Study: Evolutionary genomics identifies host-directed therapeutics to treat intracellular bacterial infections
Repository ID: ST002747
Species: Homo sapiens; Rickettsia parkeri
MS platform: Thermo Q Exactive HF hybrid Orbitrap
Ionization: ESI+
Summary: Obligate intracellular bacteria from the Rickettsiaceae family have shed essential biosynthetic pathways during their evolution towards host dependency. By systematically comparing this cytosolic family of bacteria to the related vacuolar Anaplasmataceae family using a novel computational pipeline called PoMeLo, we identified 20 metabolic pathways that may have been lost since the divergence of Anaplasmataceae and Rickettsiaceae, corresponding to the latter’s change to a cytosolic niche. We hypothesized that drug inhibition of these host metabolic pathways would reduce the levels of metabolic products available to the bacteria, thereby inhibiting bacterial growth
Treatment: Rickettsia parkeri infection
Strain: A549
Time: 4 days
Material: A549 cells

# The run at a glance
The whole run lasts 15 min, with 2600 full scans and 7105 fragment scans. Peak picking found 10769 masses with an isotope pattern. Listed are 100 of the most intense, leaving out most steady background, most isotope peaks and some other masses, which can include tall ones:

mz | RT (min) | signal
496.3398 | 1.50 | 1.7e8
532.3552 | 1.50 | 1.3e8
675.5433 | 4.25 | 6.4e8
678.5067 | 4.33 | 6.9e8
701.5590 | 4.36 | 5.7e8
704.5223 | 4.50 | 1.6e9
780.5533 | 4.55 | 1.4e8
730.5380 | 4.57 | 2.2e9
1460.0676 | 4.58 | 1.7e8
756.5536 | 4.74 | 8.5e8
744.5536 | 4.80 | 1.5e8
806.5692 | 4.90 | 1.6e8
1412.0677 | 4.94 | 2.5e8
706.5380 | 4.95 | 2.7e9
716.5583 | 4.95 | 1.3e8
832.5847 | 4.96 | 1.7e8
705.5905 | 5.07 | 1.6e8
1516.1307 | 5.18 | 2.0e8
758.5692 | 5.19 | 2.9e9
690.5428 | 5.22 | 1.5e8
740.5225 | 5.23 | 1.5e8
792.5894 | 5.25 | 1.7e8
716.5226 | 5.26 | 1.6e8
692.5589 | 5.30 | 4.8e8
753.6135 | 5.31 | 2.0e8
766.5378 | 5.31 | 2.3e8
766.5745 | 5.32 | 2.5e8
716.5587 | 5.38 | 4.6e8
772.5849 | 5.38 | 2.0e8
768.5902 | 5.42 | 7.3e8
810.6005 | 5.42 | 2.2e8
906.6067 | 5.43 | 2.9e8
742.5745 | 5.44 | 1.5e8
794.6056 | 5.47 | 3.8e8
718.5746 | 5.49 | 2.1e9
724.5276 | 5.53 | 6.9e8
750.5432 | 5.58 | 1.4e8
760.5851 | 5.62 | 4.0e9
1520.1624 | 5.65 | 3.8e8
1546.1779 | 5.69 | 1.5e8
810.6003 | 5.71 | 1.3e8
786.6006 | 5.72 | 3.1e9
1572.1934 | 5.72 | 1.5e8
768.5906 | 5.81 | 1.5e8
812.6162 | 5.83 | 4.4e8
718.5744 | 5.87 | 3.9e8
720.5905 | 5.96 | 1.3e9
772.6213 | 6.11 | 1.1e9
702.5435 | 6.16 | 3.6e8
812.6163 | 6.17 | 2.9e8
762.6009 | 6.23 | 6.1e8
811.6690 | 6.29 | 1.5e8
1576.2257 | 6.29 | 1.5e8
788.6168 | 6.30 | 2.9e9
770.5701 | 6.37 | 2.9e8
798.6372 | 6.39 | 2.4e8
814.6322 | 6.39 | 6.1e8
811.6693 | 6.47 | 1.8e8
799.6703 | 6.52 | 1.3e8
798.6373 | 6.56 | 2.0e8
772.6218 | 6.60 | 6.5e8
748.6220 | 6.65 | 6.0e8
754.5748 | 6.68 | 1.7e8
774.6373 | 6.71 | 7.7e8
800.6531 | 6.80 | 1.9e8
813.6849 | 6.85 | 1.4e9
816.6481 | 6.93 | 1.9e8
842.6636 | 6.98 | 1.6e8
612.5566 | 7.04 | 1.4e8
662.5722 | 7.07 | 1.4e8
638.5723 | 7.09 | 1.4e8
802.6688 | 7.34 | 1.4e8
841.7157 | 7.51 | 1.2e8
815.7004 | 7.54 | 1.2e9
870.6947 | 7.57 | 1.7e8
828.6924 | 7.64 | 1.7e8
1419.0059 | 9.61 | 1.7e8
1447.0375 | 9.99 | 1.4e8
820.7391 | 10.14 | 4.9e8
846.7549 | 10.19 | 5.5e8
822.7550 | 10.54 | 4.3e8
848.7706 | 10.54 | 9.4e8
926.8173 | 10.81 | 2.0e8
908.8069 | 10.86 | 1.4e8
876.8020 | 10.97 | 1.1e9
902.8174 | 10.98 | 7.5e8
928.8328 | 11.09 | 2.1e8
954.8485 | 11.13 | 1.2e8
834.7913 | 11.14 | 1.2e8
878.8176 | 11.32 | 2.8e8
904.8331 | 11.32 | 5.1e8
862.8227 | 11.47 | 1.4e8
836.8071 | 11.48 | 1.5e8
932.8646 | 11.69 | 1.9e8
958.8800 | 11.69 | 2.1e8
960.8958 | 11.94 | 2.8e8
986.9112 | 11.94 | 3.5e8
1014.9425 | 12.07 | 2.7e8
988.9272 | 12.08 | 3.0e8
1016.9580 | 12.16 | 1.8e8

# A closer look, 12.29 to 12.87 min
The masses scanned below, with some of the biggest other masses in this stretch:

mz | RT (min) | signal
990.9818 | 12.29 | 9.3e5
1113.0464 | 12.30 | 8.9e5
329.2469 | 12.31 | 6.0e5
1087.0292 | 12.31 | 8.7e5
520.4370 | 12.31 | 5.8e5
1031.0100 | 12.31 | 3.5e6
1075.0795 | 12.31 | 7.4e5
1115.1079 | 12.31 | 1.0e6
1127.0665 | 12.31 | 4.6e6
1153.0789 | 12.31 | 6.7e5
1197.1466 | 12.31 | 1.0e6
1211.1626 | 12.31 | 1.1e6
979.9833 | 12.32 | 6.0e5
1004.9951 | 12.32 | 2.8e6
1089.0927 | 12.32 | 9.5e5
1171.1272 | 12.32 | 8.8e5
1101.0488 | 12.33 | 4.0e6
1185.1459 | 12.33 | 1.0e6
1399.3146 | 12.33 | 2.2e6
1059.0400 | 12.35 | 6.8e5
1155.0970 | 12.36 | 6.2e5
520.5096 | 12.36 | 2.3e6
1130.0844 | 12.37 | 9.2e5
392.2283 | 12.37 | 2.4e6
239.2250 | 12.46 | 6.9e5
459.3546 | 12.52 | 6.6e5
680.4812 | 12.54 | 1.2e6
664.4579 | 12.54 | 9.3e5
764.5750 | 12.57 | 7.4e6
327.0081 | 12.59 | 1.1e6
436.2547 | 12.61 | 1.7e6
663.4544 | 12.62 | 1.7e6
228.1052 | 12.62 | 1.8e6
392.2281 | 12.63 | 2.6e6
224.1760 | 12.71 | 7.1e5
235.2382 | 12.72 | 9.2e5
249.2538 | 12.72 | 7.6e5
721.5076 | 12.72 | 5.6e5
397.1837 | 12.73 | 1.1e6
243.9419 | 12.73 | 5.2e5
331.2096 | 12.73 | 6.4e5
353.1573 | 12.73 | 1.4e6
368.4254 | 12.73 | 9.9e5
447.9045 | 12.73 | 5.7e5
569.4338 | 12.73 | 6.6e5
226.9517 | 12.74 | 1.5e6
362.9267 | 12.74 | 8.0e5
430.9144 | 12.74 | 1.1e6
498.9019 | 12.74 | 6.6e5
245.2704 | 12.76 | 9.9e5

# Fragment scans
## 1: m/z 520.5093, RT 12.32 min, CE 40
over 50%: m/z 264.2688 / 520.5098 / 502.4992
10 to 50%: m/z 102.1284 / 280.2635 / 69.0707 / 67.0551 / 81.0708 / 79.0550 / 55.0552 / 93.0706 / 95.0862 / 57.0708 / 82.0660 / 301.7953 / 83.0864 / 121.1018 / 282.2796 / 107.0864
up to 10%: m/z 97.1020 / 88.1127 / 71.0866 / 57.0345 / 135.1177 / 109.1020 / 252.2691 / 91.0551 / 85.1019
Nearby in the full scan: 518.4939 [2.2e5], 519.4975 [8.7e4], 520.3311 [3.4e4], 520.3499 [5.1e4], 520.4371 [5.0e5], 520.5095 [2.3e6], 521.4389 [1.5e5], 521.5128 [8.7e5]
Composition C34H66NO2+; not identified further.
Annotated peaks:
55.0552 C4H7+
57.0345 C3H5O+
57.0708 C4H9+
67.0551 C5H7+
69.0707 C5H9+
71.0866 C5H11+
79.0550 C6H7+
81.0708 C6H9+
82.0660 C5H8N+
83.0864 C6H11+
85.1019 C6H13+
88.1127 C5H14N+
91.0551 C7H7+
93.0706 C7H9+
95.0862 C7H11+
97.1020 C7H13+
102.1284 C6H16N+
107.0864 C8H11+
109.1020 C8H13+
121.1018 C9H13+
135.1177 C10H15+
520.5098 C34H66NO2+ (precursor)

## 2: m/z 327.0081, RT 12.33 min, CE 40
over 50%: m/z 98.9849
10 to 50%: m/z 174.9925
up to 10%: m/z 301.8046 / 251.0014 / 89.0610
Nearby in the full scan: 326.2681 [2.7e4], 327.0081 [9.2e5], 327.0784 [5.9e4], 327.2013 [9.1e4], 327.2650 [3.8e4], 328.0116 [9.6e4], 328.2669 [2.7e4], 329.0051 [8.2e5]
Best ion formula, uncertain: C9H19Cl3O4P+.

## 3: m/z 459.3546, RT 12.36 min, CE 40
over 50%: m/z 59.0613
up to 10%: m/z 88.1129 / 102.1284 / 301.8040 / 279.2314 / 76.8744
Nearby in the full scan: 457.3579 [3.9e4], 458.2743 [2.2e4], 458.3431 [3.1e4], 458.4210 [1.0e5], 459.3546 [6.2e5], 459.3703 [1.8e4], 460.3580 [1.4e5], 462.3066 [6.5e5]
By mass alone: 102.1284 C6H16N+, 88.1129 C5H14N+.

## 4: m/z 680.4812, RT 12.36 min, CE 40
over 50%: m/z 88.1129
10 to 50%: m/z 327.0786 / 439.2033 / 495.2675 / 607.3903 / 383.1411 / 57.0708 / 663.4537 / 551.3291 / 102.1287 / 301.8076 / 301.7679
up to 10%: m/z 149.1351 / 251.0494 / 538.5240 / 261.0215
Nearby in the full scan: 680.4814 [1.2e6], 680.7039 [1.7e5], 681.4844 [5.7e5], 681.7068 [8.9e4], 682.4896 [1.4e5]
Composition C42H67NO4P+; not identified further. Another ion of the same compound would help confirm this.

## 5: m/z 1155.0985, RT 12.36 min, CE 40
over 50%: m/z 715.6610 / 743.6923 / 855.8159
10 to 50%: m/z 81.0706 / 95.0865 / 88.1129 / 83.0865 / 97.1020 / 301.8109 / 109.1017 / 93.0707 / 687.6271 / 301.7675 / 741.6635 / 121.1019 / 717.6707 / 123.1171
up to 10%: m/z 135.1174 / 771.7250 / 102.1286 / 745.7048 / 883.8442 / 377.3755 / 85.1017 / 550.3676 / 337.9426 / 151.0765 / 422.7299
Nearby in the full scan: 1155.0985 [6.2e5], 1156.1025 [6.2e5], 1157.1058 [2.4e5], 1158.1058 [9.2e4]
Composition C75H144NO6+; not identified further.

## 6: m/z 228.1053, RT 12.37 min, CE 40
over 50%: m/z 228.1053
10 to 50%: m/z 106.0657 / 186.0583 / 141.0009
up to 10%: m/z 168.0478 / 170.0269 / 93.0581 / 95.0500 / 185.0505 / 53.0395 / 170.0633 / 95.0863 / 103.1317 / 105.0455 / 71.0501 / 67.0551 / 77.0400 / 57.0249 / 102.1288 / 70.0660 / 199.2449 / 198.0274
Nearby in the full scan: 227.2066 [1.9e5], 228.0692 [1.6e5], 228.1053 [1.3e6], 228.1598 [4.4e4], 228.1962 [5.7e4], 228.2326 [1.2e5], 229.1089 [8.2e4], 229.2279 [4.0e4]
Likely metal adduct ion.

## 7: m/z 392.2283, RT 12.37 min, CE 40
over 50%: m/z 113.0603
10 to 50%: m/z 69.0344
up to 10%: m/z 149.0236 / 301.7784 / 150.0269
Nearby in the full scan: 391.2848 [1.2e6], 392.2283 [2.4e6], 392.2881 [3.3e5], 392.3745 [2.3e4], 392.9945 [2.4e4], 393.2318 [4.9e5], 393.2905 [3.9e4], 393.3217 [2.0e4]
Tentatively C=C(C)C(=O)OCCOCCOCCOCCOCCOC(=O)C(=C)C (C18H30O8, [M+NH4]+).
Chance of each structure for C18H30O8 [M+NH4]+:
C=C(C)C(=O)OCCOCCOCCOCCOCCOC(=O)C(=C)C: 0.68
something else: 0.32
Annotated peaks:
69.0344 C4H5O+
113.0603 C6H9O2+
149.0236 C8H5O3+

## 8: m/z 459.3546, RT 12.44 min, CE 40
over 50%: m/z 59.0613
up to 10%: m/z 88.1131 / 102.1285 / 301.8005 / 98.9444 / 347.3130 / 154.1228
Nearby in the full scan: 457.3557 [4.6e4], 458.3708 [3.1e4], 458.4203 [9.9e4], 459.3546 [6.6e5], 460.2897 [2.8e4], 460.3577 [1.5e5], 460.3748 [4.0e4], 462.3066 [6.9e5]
By mass alone: 102.1285 C6H16N+, 88.1131 C5H14N+.

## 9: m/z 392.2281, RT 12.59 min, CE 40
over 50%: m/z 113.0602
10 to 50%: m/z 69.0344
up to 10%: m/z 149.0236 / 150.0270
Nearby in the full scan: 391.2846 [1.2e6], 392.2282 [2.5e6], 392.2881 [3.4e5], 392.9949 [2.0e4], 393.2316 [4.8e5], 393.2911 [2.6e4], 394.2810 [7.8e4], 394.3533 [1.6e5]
Likely formula C18H30O8 ([M+NH4]+, ion C18H34NO8+).
Chance of each structure for C18H30O8 [M+NH4]+:
C=C(C)C(=O)OCCOCCOCCOCCOCCOC(=O)C(=C)C: 0.53
something else: 0.47
Annotated peaks:
69.0344 C4H5O+
113.0602 C6H9O2+
149.0236 C8H5O3+

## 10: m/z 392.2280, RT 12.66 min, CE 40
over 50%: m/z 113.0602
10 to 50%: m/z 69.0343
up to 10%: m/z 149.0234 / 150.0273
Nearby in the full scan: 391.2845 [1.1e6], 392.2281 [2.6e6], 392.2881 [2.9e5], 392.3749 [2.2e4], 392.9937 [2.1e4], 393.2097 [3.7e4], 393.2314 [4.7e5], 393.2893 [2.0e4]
Likely formula C18H30O8 ([M+NH4]+, ion C18H34NO8+).
Chance of each structure for C18H30O8 [M+NH4]+:
C=C(C)C(=O)OCCOCCOCCOCCOCCOC(=O)C(=C)C: 0.53
something else: 0.47
Annotated peaks:
69.0343 C4H5O+
113.0602 C6H9O2+
149.0234 C8H5O3+

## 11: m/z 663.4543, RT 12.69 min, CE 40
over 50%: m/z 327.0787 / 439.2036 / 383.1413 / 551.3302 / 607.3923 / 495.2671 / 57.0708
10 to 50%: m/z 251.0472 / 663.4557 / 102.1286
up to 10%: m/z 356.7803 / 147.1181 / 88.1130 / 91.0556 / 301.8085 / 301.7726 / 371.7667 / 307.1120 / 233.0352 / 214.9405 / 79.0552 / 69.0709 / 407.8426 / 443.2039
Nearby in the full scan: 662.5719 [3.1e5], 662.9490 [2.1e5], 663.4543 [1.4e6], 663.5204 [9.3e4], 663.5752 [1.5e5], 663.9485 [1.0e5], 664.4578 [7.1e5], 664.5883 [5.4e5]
By mass alone: 147.1181 C11H15+, 102.1286 C6H16N+, 88.1130 C5H14N+.

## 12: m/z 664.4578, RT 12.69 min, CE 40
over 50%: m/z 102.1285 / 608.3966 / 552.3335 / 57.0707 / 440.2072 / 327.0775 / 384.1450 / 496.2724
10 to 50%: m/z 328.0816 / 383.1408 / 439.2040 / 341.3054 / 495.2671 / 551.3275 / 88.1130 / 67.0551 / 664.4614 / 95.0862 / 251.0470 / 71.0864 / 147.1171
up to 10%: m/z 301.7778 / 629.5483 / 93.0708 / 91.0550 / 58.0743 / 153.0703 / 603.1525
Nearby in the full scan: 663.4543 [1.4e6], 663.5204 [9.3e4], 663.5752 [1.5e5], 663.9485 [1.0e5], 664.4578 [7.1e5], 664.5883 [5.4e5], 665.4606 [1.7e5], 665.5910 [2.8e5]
Composition C42H64O4P+; not identified further. The selected precursor is its M+1 isotope peak.

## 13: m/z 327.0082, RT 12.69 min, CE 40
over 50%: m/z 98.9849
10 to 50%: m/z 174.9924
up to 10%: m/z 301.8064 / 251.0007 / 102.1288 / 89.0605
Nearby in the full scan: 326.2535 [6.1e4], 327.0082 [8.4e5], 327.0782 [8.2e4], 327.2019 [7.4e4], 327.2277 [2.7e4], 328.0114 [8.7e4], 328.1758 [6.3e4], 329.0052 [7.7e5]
Best ion formula, uncertain: C9H19Cl3O4P+. Class: Organic phosphoric acids and derivatives.
Annotated peaks:
174.9924 C3H9ClO4P+ loss of C6H10Cl2

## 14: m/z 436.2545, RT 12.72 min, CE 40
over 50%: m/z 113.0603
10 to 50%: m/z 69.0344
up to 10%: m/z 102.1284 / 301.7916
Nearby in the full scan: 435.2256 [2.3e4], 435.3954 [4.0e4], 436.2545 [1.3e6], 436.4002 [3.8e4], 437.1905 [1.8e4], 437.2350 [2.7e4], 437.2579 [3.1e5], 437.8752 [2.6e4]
[M+NH4]+ of C20H34O9; a weak lead is C=C(C)C(=O)OCCOCCOCCOCCOCCOCCOC(=O)C(=C)C or something close to it. Class: Carboxylic acids and derivatives.
Chance of each structure for C20H34O9 [M+NH4]+:
C=C(C)C(=O)OCCOCCOCCOCCOCCOCCOC(=O)C(=C)C: 0.37
something else: 0.63
Annotated peaks:
69.0344 C4H5O+
113.0603 C6H9O2+

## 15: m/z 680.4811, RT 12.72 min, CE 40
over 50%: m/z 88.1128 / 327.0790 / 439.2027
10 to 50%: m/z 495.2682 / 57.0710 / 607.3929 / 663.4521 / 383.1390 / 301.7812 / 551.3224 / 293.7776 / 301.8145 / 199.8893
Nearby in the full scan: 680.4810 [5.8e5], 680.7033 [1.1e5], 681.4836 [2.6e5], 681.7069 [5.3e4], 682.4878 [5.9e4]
Composition C42H67NO4P+; not identified further. Another ion of the same compound would help confirm this.

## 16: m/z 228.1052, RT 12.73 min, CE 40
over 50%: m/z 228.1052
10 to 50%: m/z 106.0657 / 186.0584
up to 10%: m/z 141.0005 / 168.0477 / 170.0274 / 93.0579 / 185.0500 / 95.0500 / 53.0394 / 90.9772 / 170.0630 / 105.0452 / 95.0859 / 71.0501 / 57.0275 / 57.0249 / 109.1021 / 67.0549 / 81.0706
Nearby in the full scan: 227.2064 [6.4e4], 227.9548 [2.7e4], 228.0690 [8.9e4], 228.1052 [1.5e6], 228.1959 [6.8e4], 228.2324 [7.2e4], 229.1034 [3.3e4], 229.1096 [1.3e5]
Likely formula C11H17NO2S ([M+H]+, ion C11H18NO2S+). A better scan would help confirm this.
Chance of each structure for C11H17NO2S [M+H]+:
N-(2-propan-2-ylsulfonylethyl)aniline, CC(C)S(=O)(=O)CCNc1ccccc1: 0.11
something else: 0.89
Annotated peaks:
53.0394 C4H5+ loss of C7H13NO2S
93.0579 C6H7N+•
95.0500 C6H7O+ loss of C5H11NOS
106.0657 C7H8N+ loss of C4H10O2S
141.0005 C6H5O2S+ loss of C5H13N
170.0274 C7H8NO2S+ loss of C4H10
228.1052 C11H18NO2S+ (precursor)

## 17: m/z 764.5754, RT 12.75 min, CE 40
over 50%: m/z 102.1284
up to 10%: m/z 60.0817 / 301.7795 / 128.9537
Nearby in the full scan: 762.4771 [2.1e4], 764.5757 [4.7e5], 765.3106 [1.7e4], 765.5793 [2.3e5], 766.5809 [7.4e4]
By mass alone: 102.1284 C6H16N+, 60.0817 C3H10N+.

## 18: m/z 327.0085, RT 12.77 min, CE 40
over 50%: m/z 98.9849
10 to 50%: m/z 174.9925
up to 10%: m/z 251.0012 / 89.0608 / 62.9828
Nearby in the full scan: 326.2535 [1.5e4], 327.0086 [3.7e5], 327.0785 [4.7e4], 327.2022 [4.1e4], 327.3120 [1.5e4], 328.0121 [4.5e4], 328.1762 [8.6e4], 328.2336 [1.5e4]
Best ion formula, uncertain: C9H19Cl3O4P+.

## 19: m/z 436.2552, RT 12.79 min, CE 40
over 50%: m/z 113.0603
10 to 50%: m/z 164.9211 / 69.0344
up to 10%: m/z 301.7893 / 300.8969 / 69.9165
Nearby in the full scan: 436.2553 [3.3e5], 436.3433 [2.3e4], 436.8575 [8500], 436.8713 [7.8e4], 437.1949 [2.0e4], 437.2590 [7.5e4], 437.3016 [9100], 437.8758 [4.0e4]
[M+NH4]+ of C20H34O9; a weak lead is C=C(C)C(=O)OCCOCCOCCOCCOCCOCCOC(=O)C(=C)C or something close to it. Class: Carboxylic acids and derivatives.
Chance of each structure for C20H34O9 [M+NH4]+:
C=C(C)C(=O)OCCOCCOCCOCCOCCOCCOC(=O)C(=C)C: 0.36
something else: 0.64
Annotated peaks:
69.0344 C4H5O+
113.0603 C6H9O2+

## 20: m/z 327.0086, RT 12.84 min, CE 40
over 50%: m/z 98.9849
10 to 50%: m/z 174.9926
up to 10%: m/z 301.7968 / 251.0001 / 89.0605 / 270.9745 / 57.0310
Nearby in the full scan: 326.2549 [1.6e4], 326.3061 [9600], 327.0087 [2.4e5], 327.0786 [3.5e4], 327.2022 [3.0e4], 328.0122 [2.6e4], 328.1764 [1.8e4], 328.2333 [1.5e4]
Best ion formula, uncertain: C9H19Cl3O4P+. Class: Organic phosphoric acids and derivatives.

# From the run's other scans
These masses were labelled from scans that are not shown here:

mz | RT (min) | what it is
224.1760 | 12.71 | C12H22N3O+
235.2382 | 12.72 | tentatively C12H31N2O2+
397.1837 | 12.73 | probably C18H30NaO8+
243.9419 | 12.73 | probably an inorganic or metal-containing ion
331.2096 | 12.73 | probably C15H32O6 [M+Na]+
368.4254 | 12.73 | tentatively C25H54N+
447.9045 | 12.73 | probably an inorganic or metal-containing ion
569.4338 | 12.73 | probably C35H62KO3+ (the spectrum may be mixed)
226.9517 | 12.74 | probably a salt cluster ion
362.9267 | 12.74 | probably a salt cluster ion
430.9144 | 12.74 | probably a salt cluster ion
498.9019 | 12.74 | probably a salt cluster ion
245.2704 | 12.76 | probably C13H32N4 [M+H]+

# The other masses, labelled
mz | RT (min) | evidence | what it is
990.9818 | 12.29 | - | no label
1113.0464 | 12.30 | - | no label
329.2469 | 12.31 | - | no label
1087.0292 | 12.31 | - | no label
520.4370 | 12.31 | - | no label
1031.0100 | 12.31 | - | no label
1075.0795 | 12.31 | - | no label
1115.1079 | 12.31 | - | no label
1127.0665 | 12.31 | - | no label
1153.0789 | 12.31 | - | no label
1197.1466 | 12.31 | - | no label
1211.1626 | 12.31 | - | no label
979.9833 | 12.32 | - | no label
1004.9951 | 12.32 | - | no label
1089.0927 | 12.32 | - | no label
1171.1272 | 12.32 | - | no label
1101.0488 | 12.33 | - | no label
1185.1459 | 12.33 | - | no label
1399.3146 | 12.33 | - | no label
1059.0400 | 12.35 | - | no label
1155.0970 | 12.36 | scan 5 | probably C75H144NO6+
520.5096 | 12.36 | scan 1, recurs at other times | C34H66NO2+ (perhaps background, or a peak's tail)
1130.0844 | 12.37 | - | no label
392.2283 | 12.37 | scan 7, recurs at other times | tentatively C=C(C)C(=O)OCCOCCOCCOCCOCCOC(=O)C(=C)C, C18H30O8 [M+NH4]+, usually a lab contaminant (perhaps background, or a peak's tail)
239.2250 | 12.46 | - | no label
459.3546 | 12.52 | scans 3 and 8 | no label
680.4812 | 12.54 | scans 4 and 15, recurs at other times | probably C42H67NO4P+ (perhaps background, or a peak's tail)
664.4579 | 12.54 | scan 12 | perhaps an isotope peak of C42H64O4P+
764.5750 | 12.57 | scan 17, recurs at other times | no label (perhaps background, or a peak's tail)
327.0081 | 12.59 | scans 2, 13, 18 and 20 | tentatively C9H19Cl3O4P+
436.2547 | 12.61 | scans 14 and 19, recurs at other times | tentatively C=C(C)C(=O)OCCOCCOCCOCCOCCOCCOC(=O)C(=C)C or an isomer, C20H34O9 [M+NH4]+, usually a lab contaminant (perhaps background, or a peak's tail)
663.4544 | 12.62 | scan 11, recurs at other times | no label (perhaps background, or a peak's tail)
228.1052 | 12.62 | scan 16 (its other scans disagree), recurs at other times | probably C11H17NO2S [M+H]+ (perhaps background, or a peak's tail)
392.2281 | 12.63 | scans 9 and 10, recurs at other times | probably C18H30O8 [M+NH4]+ (perhaps background, or a peak's tail)
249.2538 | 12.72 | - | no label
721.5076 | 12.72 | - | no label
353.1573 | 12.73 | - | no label